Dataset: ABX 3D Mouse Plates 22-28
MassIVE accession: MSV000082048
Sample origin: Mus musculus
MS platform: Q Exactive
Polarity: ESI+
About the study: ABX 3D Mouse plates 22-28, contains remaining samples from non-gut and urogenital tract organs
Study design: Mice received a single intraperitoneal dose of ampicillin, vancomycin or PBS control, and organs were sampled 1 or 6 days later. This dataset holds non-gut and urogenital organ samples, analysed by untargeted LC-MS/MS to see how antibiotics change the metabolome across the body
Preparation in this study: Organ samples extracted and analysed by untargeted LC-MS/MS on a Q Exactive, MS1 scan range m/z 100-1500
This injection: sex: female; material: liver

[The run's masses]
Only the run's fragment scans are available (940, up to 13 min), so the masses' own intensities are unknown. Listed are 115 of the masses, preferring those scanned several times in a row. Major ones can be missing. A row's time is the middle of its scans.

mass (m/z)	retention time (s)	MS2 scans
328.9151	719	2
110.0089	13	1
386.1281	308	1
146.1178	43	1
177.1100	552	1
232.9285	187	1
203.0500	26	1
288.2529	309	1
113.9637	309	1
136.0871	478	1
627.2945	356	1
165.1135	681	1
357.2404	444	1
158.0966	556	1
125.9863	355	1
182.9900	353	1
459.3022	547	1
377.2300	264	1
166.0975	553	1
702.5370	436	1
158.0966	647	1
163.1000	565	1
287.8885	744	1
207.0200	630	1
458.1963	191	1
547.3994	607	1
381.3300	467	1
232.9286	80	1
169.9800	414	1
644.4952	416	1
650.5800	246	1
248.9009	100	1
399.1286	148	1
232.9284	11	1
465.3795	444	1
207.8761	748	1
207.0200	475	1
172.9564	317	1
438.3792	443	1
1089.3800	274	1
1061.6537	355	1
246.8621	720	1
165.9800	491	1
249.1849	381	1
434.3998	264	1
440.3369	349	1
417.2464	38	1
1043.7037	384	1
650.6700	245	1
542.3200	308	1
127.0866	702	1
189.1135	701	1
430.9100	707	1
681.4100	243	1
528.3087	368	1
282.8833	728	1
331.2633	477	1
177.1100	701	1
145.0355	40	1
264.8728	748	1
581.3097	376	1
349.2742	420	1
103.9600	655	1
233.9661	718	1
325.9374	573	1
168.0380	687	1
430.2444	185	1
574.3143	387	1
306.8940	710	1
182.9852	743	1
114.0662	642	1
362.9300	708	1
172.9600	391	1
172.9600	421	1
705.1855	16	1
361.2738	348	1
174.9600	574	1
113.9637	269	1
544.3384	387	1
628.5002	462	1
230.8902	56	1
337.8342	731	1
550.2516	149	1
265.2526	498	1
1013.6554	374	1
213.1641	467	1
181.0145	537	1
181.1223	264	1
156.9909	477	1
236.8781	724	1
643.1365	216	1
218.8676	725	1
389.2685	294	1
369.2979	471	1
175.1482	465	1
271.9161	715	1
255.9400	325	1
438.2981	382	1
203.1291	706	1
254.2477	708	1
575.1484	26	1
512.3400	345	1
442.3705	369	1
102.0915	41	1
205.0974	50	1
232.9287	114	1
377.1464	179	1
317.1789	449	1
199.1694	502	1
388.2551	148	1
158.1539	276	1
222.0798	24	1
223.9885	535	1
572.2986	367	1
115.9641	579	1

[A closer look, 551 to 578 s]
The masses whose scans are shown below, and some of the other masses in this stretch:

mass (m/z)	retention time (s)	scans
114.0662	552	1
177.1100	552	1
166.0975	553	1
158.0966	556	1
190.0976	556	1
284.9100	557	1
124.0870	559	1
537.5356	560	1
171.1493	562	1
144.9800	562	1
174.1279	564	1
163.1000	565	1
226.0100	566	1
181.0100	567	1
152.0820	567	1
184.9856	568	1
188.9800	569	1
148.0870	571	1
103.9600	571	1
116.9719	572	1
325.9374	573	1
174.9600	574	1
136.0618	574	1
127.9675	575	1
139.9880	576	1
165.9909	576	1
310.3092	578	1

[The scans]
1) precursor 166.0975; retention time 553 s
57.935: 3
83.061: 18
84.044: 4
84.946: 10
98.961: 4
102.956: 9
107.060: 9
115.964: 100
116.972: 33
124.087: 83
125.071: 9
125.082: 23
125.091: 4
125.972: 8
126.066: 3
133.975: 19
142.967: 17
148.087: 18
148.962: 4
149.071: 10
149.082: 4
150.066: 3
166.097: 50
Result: Tentative composition C8H12N3O+. A better scan would help confirm this.

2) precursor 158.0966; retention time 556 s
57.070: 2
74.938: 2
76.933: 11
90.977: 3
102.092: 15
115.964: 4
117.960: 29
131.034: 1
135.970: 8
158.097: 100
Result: Likely inorganic or metal-containing ion. Estimated probability 0.80.

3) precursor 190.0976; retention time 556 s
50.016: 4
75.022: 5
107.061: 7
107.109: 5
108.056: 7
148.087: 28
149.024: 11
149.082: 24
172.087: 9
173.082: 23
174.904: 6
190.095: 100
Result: Mass differences fit H2O to 172.087, C2H2O to 148.087. By mass alone: 172.087 C10H10N3+, 149.082 C7H9N4+, 148.087 C8H10N3+, 108.056 C5H6N3+, 107.061 C6H7N2+.

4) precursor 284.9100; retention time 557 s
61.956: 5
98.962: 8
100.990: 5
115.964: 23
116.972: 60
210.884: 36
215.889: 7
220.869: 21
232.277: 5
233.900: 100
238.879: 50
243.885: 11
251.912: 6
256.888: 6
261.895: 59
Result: Likely inorganic or metal-containing ion. Estimated probability 0.80.

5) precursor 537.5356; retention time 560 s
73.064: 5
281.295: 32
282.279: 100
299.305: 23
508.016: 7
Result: Likely N-[2-(hexadecanoylamino)ethyl]hexadecanamide, CCCCCCCCCCCCCCCC(=O)NCCNC(=O)CCCCCCCCCCCCCCC or a close isomer (C34H68N2O2, [M+H]+). Estimated probability 0.73. Class: Fatty Acyls.
Fragment ions:
- m/z 281.295 C18H37N2+
- m/z 282.279 C18H36NO+
- m/z 299.305 C18H39N2O+

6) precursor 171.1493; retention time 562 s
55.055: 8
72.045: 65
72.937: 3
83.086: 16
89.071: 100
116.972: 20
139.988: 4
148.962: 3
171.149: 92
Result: [M+H]+ of C9H18N2O; best candidate, uncertain: 3-Cyclohexyl-1,1-dimethylurea, CN(C)C(=O)NC1CCCCC1. Estimated probability 0.58.
Candidates for C9H18N2O [M+H]+, with the chance of each:
- 3-Cyclohexyl-1,1-dimethylurea, CN(C)C(=O)NC1CCCCC1: 0.58
- other: 0.42
Fragment ions:
- m/z 55.055 C4H7+
- m/z 72.045 C3H6NO+ (C6H13N lost)
- m/z 83.086 C6H11+ (C3H8N2O lost)
- m/z 89.071 C3H9N2O+ (C6H10 lost)
- m/z 171.149 C9H19N2O+ precursor

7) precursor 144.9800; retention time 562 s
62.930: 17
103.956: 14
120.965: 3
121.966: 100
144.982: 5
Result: Likely inorganic or metal-containing ion. A better scan would help confirm this. Estimated probability 0.78.

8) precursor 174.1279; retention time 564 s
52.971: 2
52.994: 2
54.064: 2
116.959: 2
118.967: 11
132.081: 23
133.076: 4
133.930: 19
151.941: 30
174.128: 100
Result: Ion formula C12H16N+; adduct and structure open. A better scan would help confirm this.

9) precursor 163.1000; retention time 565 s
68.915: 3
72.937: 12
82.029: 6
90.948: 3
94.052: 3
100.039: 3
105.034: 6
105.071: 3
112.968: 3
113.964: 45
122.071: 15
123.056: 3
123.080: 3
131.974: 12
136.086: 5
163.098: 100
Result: By mass alone: 122.071 C6H8N3+.

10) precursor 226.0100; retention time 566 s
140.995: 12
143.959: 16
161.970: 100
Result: Likely inorganic or metal-containing ion. A better scan would help confirm this. Estimated probability 0.73.

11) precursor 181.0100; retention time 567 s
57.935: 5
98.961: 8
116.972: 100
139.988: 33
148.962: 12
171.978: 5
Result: Likely inorganic or metal-containing ion. Estimated probability 0.80.

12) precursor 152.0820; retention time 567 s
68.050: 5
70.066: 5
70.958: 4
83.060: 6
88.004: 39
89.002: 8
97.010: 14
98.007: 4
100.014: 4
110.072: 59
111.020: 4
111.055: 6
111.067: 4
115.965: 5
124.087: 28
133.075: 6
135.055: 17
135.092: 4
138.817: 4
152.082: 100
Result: Ion formula C7H10N3O+; adduct and structure open. A better scan would help confirm this. Estimated probability 0.96.
Fragment ions:
- m/z 68.050 C4H6N+ (C3H4N2O lost)
- m/z 70.066 C4H8N+ (C3H2N2O lost)
- m/z 83.060 C4H7N2+ (C3H3NO lost)
- m/z 110.072 C5H8N3+ (C2H2O lost)
- m/z 111.055 C5H7N2O+ (C2H3N lost)
- m/z 124.087 C6H10N3+ (CO lost)
- m/z 135.055 C7H7N2O+ (NH3 lost)
- m/z 152.082 C7H10N3O+ precursor

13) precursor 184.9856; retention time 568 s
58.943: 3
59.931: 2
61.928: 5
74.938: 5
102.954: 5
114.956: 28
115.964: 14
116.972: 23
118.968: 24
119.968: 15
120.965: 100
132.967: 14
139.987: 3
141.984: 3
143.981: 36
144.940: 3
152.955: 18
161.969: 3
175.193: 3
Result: Likely inorganic or metal-containing ion. Estimated probability 0.80.

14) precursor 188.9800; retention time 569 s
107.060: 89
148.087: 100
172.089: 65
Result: Likely siloxane background ion. A better scan would help confirm this. Estimated probability 0.91.

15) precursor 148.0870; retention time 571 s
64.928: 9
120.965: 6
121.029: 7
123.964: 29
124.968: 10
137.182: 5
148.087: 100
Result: Tentative composition C8H10N3+. A better scan would help confirm this.

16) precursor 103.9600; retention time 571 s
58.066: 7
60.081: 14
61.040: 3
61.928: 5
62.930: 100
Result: Likely inorganic or metal-containing ion. Estimated probability 0.80.

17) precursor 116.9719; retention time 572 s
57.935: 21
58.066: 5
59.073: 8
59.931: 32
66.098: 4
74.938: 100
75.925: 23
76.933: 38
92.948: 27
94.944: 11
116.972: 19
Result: Likely inorganic or metal-containing ion. Estimated probability 0.80.

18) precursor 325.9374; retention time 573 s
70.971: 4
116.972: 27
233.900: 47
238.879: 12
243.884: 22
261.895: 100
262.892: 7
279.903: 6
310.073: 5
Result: Likely inorganic or metal-containing ion. Estimated probability 0.80.

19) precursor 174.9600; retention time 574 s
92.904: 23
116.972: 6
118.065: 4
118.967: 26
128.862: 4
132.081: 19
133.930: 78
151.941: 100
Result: Likely inorganic or metal-containing ion. Estimated probability 0.80.

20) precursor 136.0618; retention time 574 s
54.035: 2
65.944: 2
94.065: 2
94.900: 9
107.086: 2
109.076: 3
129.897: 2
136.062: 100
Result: Tentative composition C5H6N5+. A better scan would help confirm this.

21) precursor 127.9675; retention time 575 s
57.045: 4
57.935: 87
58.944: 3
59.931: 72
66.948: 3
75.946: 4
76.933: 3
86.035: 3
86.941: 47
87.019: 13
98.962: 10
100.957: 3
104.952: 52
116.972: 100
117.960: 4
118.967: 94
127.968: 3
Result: Likely inorganic or metal-containing ion. Estimated probability 0.80.

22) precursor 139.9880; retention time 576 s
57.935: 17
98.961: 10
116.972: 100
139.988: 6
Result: Likely inorganic or metal-containing ion. Estimated probability 0.80.

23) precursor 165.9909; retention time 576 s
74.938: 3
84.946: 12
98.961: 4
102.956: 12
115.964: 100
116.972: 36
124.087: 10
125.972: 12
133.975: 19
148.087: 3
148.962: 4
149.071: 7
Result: Likely inorganic or metal-containing ion. Estimated probability 0.80.

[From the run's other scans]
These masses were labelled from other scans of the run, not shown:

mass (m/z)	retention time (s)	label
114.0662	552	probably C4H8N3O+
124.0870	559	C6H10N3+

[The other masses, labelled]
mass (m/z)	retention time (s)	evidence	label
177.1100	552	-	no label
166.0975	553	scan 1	tentatively C8H12N3O+
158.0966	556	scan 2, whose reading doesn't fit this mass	no label
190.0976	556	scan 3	no label
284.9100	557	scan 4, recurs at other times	probably an inorganic or metal-containing ion (perhaps background, or a peak's tail)
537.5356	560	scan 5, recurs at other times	likely N-[2-(hexadecanoylamino)ethyl]hexadecanamide or an isomer, C34H68N2O2 [M+H]+, usually a lab contaminant (perhaps background, or a peak's tail)
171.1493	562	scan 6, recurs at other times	tentatively 3-Cyclohexyl-1,1-dimethylurea, C9H18N2O [M+H]+ (perhaps background, or a peak's tail)
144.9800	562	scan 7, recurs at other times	probably an inorganic or metal-containing ion (perhaps background, or a peak's tail)
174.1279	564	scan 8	probably C12H16N+
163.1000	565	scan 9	no label
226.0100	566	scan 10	probably an inorganic or metal-containing ion
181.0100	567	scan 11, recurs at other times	probably an inorganic or metal-containing ion (perhaps background, or a peak's tail)
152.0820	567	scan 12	probably C7H10N3O+
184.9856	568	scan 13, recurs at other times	probably an inorganic or metal-containing ion (perhaps background, or a peak's tail)
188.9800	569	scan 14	probably a siloxane background ion
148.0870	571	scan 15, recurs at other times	tentatively C8H10N3+ (perhaps background, or a peak's tail)
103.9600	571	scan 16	probably an inorganic or metal-containing ion
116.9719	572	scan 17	probably an inorganic or metal-containing ion
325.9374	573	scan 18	probably an inorganic or metal-containing ion
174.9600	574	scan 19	probably an inorganic or metal-containing ion
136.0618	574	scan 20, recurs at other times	tentatively C5H6N5+ (perhaps background, or a peak's tail)
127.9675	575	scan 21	probably an inorganic or metal-containing ion
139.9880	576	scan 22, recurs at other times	probably an inorganic or metal-containing ion (perhaps background, or a peak's tail)
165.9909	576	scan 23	probably an inorganic or metal-containing ion
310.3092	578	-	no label